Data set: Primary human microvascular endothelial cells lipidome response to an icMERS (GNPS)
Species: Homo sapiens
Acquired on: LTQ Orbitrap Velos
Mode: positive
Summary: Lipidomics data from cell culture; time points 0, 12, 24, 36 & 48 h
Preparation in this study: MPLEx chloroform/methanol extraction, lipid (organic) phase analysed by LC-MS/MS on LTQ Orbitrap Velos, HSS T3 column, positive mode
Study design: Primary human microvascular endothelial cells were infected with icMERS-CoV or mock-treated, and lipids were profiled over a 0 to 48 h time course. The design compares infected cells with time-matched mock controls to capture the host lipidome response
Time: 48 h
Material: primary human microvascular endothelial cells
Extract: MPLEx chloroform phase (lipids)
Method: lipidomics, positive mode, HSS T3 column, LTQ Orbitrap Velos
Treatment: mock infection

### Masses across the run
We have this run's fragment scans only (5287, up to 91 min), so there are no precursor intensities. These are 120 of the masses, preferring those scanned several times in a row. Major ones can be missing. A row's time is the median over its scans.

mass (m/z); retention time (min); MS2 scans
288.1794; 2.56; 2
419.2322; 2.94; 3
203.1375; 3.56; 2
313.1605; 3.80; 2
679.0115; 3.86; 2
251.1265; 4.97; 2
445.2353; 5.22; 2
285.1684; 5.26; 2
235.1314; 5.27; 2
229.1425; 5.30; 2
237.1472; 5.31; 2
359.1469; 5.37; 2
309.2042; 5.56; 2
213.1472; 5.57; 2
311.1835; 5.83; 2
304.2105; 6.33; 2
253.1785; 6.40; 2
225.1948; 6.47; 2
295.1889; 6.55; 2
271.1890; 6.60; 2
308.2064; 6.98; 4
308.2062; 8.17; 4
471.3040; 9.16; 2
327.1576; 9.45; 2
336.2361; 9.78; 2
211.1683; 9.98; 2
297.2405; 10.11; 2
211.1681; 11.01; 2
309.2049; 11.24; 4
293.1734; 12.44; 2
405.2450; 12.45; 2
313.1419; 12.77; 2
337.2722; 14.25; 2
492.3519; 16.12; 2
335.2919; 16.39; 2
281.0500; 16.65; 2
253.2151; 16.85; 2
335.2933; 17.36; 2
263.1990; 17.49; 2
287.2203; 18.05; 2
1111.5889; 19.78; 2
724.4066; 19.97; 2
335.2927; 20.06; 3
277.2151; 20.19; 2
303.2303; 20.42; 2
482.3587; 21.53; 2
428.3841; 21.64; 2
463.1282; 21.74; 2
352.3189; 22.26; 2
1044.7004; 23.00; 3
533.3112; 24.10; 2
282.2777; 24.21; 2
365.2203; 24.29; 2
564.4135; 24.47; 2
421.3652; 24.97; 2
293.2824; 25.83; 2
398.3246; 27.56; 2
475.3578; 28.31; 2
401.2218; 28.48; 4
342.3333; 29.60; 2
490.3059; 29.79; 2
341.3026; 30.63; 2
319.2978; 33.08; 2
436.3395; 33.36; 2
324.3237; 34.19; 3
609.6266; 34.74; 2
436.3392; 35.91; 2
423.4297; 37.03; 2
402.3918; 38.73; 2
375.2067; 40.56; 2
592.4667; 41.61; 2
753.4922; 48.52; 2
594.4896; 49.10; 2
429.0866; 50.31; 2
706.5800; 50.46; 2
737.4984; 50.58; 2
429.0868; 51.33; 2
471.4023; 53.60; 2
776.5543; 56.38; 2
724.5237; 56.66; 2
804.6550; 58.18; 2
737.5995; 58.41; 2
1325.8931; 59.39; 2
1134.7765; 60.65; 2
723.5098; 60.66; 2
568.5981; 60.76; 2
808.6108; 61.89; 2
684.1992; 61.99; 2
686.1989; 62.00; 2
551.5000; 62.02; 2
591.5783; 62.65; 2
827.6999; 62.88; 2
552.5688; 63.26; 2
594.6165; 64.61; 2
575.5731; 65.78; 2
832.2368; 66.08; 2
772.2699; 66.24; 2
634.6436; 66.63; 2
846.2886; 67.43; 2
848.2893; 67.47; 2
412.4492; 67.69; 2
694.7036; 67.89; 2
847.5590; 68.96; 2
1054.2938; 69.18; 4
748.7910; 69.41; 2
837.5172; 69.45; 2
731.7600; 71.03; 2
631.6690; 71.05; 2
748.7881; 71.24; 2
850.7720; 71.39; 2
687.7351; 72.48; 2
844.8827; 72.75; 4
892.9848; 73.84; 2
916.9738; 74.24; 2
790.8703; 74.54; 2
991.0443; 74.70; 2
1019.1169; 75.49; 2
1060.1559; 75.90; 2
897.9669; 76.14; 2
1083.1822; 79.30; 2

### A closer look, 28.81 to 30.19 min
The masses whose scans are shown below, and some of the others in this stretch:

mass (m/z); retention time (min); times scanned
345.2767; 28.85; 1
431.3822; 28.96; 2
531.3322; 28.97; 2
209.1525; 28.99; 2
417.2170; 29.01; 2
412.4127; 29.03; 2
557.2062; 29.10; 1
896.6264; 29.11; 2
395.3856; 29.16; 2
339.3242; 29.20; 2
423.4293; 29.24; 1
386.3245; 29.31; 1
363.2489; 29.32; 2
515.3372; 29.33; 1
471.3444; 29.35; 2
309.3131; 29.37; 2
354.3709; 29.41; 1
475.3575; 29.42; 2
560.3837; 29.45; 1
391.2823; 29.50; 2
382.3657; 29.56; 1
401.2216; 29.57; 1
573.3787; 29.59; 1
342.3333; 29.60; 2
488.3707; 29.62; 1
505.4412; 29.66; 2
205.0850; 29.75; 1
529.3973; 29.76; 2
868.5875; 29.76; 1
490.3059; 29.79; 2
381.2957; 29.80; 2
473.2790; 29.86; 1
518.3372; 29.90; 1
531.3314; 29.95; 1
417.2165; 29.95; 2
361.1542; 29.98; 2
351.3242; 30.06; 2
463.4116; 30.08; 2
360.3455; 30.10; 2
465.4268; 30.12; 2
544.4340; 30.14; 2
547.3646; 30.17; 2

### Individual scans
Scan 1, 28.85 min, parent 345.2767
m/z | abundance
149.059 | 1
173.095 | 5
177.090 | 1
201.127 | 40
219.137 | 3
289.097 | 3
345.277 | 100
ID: The ion is C23H37O2+.
Assigned peaks: 173.095 = C12H13O+ | 201.127 = C14H17O+ | 219.137 = C14H19O2+ | 345.277 = C23H37O2+ (precursor)

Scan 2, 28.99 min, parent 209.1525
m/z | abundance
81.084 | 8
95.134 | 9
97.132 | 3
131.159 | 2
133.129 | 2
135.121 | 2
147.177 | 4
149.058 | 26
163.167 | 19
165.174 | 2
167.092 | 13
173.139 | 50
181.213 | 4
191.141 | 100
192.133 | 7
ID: Best ion formula, uncertain: C13H21O2+.

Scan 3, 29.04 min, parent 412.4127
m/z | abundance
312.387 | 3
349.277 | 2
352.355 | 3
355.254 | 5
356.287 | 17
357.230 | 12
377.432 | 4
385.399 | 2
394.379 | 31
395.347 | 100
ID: Best ion formula, uncertain: C26H54NO2+. Much of the strong signal is not assigned to this ion.

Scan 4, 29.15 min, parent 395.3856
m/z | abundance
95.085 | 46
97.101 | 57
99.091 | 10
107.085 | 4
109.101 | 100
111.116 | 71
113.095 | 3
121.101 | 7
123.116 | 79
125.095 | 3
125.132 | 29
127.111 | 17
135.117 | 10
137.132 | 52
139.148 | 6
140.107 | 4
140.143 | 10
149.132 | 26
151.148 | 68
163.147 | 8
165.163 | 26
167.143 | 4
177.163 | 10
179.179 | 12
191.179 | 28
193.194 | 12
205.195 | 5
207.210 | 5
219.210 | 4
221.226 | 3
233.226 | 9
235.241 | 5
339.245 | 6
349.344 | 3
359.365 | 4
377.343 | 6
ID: C26H51O2+; most likely C26H50O2 as [M+H]+. No structure assigned.
Assigned peaks: 95.085 = C7H11+ | 97.101 = C7H13+ | 107.085 = C8H11+ | 109.101 = C8H13+ | 111.116 = C8H15+ | 121.101 = C9H13+ | 123.116 = C9H15+ | 125.132 = C9H17+ | 127.111 = C8H15O+ | 135.117 = C10H15+ | 137.132 = C10H17+ | 139.148 = C10H19+ | 149.132 = C11H17+ | 151.148 = C11H19+ | 163.147 = C12H19+ | 165.163 = C12H21+ | 167.143 = C11H19O+ | 177.163 = C13H21+ | 179.179 = C13H23+ | 191.179 = C14H23+ | 193.194 = C14H25+ | 205.195 = C15H25+ | 207.210 = C15H27+ | 235.241 = C17H31+

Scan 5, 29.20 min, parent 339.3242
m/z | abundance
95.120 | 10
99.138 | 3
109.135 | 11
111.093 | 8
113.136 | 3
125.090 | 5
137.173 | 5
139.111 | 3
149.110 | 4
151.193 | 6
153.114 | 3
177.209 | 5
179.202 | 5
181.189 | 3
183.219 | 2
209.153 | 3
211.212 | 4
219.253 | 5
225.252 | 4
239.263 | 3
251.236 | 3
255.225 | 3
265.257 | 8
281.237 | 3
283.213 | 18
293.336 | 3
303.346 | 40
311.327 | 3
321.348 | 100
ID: Best ion formula, uncertain: C22H43O2+.

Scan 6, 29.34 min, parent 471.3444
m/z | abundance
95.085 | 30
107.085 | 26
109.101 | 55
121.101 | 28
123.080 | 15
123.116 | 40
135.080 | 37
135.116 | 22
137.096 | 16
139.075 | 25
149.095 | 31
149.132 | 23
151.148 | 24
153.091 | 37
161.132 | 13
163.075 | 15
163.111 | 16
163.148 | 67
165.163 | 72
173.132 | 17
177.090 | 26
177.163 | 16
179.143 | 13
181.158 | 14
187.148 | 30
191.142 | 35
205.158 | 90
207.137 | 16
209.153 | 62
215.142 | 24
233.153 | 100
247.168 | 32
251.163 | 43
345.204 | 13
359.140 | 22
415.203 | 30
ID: C30H47O4+; most likely C30H46O4 as [M+H]+. No structure assigned.
Assigned peaks: 95.085 = C7H11+ | 107.085 = C8H11+ | 109.101 = C8H13+ | 121.101 = C9H13+ | 123.080 = C8H11O+ | 123.116 = C9H15+ | 135.080 = C9H11O+ | 135.116 = C10H15+ | 137.096 = C9H13O+ | 139.075 = C8H11O2+ | 149.095 = C10H13O+ | 149.132 = C11H17+ | 151.148 = C11H19+ | 153.091 = C9H13O2+ | 161.132 = C12H17+ | 163.075 = C10H11O2+ | 163.111 = C11H15O+ | 163.148 = C12H19+ | 165.163 = C12H21+ | 173.132 = C13H17+ | 177.090 = C11H13O2+ | 177.163 = C13H21+ | 179.143 = C12H19O+ | 181.158 = C12H21O+ | 187.148 = C14H19+ | 191.142 = C13H19O+ | 205.158 = C14H21O+ | 207.137 = C13H19O2+ | 209.153 = C13H21O2+ | 215.142 = C15H19O+ | 233.153 = C15H21O2+ | 247.168 = C16H23O2+ | 251.163 = C15H23O3+ | 345.204 = C21H29O4+

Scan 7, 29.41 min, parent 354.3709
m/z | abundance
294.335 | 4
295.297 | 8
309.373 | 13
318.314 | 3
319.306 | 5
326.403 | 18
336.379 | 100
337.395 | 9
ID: Best ion formula, uncertain: C23H48NO+. A better scan would help confirm this. Much of the strong signal is not assigned to this ion.

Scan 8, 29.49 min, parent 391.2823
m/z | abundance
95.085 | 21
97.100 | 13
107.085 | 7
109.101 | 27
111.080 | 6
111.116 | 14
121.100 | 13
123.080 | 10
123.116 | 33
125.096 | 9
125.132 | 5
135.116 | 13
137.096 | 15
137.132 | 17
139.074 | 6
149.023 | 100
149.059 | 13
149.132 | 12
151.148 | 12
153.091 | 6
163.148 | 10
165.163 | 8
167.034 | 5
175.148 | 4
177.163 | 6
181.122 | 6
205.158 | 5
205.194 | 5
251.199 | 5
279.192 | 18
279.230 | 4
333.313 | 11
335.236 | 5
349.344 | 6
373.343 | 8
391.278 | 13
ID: C24H39O4+; most likely C24H38O4 as [M+H]+. No structure assigned.
Assigned peaks: 95.085 = C7H11+ | 97.100 = C7H13+ | 107.085 = C8H11+ | 109.101 = C8H13+ | 111.080 = C7H11O+ | 111.116 = C8H15+ | 121.100 = C9H13+ | 123.080 = C8H11O+ | 123.116 = C9H15+ | 125.096 = C8H13O+ | 125.132 = C9H17+ | 135.116 = C10H15+ | 137.096 = C9H13O+ | 137.132 = C10H17+ | 139.074 = C8H11O2+ | 149.023 = C8H5O3+ | 149.059 = C9H9O2+ | 149.132 = C11H17+ | 151.148 = C11H19+ | 153.091 = C9H13O2+ | 163.148 = C12H19+ | 165.163 = C12H21+ | 167.034 = C8H7O4+ | 175.148 = C13H19+ | 177.163 = C13H21+ | 181.122 = C11H17O2+ | 205.158 = C14H21O+ | 205.194 = C15H25+ | 251.199 = C16H27O2+ | 279.230 = C18H31O2+
Possible structures for C24H38O4 [M+H]+ (probability): 6% Dioctyl Phthalate, CCCCCCCCOC(=O)c1ccccc1C(=O)OCCCCCCCC | 4% Diisooctyl phthalate, CC(C)CCCCCOC(=O)c1ccccc1C(=O)OCCCCCC(C)C | 3% COC(=O)CC(=O)OCC=C(C)CCC1C(C)=CCC2C(C)(C)CCCC12C | 87% none of these

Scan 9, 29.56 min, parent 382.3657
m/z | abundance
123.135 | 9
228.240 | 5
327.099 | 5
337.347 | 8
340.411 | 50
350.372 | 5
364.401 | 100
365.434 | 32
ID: Best ion formula, uncertain: C24H48NO2+.

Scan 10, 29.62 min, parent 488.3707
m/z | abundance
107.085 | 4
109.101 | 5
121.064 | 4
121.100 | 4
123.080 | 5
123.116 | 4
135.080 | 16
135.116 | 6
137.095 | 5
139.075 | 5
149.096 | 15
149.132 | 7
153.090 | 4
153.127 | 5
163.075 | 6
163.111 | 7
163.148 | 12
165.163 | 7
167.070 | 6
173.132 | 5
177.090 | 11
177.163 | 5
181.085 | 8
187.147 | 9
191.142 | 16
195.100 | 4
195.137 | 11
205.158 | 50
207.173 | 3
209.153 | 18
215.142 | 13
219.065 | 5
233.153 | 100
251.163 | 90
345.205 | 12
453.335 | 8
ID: The ion is C30H50NO4+.
Assigned peaks: 107.085 = C8H11+ | 109.101 = C8H13+ | 121.064 = C8H9O+ | 121.100 = C9H13+ | 123.080 = C8H11O+ | 135.080 = C9H11O+ | 135.116 = C10H15+ | 137.095 = C9H13O+ | 139.075 = C8H11O2+ | 149.096 = C10H13O+ | 149.132 = C11H17+ | 153.090 = C9H13O2+ | 153.127 = C10H17O+ | 163.075 = C10H11O2+ | 163.111 = C11H15O+ | 163.148 = C12H19+ | 165.163 = C12H21+ | 167.070 = C9H11O3+ | 173.132 = C13H17+ | 177.090 = C11H13O2+ | 177.163 = C13H21+ | 181.085 = C10H13O3+ | 187.147 = C14H19+ | 191.142 = C13H19O+ | 195.137 = C12H19O2+ | 205.158 = C14H21O+ | 209.153 = C13H21O2+ | 215.142 = C15H19O+ | 219.065 = C12H11O4+ | 233.153 = C15H21O2+ | 251.163 = C15H23O3+ | 345.205 = C21H29O4+ | 453.335 = C30H45O3+ loss of H2O + NH3

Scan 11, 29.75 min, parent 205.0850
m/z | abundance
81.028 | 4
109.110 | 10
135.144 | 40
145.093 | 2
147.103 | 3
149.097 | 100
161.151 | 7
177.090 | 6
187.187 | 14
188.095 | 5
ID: Best ion formula, uncertain: C12H13O3+. A better scan would help confirm this.

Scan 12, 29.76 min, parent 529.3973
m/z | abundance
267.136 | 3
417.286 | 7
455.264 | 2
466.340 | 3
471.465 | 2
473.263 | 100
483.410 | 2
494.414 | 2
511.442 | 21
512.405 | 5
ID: Best ion formula, uncertain: C32H53N2O4+. Another ion of the same compound would help confirm this. Much of the strong signal is not assigned to this ion.

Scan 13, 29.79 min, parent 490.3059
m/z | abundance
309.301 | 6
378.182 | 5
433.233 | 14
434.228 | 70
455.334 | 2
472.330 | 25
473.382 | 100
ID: Best ion formula, uncertain: C28H45NO4P+. Another ion of the same compound would help confirm this. Much of the strong signal is not assigned to this ion.

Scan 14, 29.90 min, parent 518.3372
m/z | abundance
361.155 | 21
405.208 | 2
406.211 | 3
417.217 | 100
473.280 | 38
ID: Losses from the precursor: C2H7N to 473.280. Formula candidates: C30H49NO4P+ 0.28. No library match.

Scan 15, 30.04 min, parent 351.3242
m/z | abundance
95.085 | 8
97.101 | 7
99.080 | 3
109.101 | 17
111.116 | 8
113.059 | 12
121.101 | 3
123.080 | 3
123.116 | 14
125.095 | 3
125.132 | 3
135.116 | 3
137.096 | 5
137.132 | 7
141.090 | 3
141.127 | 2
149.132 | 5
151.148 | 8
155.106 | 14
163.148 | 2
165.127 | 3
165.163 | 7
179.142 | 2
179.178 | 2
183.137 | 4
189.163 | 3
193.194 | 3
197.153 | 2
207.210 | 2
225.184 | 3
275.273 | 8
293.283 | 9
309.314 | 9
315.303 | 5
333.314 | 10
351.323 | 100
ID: The ion is C23H43O2+.
Assigned peaks: 95.085 = C7H11+ | 97.101 = C7H13+ | 99.080 = C6H11O+ | 109.101 = C8H13+ | 111.116 = C8H15+ | 113.059 = C6H9O2+ | 121.101 = C9H13+ | 123.080 = C8H11O+ | 123.116 = C9H15+ | 125.095 = C8H13O+ | 125.132 = C9H17+ | 135.116 = C10H15+ | 137.096 = C9H13O+ | 137.132 = C10H17+ | 141.090 = C8H13O2+ | 141.127 = C9H17O+ | 149.132 = C11H17+ | 151.148 = C11H19+ | 155.106 = C9H15O2+ | 163.148 = C12H19+ | 165.127 = C11H17O+ | 165.163 = C12H21+ | 179.142 = C12H19O+ | 179.178 = C13H23+ | 183.137 = C11H19O2+ | 189.163 = C14H21+ | 193.194 = C14H25+ | 197.153 = C12H21O2+ | 207.210 = C15H27+ | 225.184 = C14H25O2+ | 275.273 = C20H35+ loss of C3H8O2 | 293.283 = C20H37O+ loss of C3H6O | 309.314 = C21H41O+ loss of C2H2O | 315.303 = C23H39+ loss of 2 H2O | 333.314 = C23H41O+ loss of H2O | 351.323 = C23H43O2+ (precursor)

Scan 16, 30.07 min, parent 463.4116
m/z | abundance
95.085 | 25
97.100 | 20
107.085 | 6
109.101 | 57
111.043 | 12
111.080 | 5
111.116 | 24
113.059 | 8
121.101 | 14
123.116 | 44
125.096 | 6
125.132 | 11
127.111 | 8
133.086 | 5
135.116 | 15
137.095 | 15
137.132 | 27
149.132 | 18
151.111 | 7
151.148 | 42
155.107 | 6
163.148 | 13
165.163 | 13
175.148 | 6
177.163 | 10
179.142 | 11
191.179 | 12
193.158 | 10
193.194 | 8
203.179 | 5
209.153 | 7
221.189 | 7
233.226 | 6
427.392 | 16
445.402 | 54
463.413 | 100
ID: The ion is C30H55O3+.
Assigned peaks: 95.085 = C7H11+ | 97.100 = C7H13+ | 107.085 = C8H11+ | 109.101 = C8H13+ | 111.043 = C6H7O2+ | 111.080 = C7H11O+ | 111.116 = C8H15+ | 113.059 = C6H9O2+ | 121.101 = C9H13+ | 123.116 = C9H15+ | 125.096 = C8H13O+ | 125.132 = C9H17+ | 127.111 = C8H15O+ | 135.116 = C10H15+ | 137.095 = C9H13O+ | 137.132 = C10H17+ | 149.132 = C11H17+ | 151.111 = C10H15O+ | 151.148 = C11H19+ | 155.107 = C9H15O2+ | 163.148 = C12H19+ | 165.163 = C12H21+ | 175.148 = C13H19+ | 177.163 = C13H21+ | 179.142 = C12H19O+ | 191.179 = C14H23+ | 193.158 = C13H21O+ | 193.194 = C14H25+ | 203.179 = C15H23+ | 209.153 = C13H21O2+ | 221.189 = C15H25O+ | 233.226 = C17H29+ | 427.392 = C30H51O+ loss of 2 H2O | 445.402 = C30H53O2+ loss of H2O | 463.413 = C30H55O3+ (precursor)

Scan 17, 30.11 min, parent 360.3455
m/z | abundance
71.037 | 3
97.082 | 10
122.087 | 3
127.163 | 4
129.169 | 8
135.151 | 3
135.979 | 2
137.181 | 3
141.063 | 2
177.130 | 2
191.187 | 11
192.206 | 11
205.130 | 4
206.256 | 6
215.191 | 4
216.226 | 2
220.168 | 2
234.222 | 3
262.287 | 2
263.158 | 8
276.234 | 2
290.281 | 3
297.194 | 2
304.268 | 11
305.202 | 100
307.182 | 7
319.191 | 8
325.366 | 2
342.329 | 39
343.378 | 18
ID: Best ion formula, uncertain: C21H46NO3+. Much of the strong signal is not assigned to this ion.

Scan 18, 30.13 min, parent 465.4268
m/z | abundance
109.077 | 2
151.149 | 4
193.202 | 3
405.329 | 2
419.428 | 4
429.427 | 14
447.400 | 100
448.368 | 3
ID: The ion is C30H57O3+. A better scan would help confirm this. Much of the strong signal is not assigned to this ion.

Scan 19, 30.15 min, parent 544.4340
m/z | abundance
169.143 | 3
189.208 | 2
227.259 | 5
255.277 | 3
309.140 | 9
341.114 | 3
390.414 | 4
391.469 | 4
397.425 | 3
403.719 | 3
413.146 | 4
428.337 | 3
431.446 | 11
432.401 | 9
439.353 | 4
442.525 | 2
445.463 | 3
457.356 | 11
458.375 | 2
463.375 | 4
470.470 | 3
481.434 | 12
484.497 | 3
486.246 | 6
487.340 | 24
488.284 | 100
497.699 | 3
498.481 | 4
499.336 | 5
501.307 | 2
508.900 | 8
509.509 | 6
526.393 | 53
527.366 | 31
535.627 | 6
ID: Best ion formula, uncertain: C34H58NO4+. A better scan would help confirm this. Much of the strong signal is not assigned to this ion.

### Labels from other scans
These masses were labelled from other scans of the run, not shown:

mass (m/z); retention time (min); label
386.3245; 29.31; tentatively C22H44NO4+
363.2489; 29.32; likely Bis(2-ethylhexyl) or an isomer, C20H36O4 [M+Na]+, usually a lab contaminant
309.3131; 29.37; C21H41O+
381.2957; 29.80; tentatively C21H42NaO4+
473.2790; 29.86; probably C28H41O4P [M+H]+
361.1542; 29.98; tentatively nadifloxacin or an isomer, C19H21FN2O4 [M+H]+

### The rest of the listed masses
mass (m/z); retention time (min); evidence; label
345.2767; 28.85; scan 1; C23H37O2+
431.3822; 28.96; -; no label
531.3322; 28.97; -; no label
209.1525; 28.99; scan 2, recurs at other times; tentatively C13H21O2+ (perhaps background, or a peak's tail)
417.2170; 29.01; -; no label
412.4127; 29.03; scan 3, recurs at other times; tentatively C26H54NO2+ (the spectrum may be mixed) (perhaps background, or a peak's tail)
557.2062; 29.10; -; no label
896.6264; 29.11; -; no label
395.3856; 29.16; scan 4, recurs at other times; probably C26H50O2 [M+H]+ (perhaps background, or a peak's tail)
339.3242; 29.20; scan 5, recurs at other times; tentatively C22H43O2+ (perhaps background, or a peak's tail)
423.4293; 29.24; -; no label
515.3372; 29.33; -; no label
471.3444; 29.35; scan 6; probably C30H46O4 [M+H]+
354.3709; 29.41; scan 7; tentatively C23H48NO+ (the spectrum may be mixed)
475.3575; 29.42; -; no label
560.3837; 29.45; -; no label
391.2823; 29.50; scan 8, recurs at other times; probably C24H38O4 [M+H]+ (perhaps background, or a peak's tail)
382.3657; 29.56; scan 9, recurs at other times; tentatively C24H48NO2+ (perhaps background, or a peak's tail)
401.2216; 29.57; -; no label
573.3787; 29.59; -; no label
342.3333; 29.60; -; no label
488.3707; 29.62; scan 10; C30H50NO4+
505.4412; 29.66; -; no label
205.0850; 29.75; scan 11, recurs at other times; tentatively C12H13O3+ (perhaps background, or a peak's tail)
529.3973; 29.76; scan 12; tentatively C32H53N2O4+ (the spectrum may be mixed)
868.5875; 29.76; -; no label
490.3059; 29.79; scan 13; tentatively C28H45NO4P+ (the spectrum may be mixed)
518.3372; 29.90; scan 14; no label
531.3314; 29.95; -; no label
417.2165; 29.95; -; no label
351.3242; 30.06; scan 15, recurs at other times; C23H43O2+ (perhaps background, or a peak's tail)
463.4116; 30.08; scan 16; C30H55O3+
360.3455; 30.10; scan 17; tentatively C21H46NO3+ (the spectrum may be mixed)
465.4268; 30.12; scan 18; probably C30H57O3+ (the spectrum may be mixed)
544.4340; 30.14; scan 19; tentatively C34H58NO4+ (the spectrum may be mixed)
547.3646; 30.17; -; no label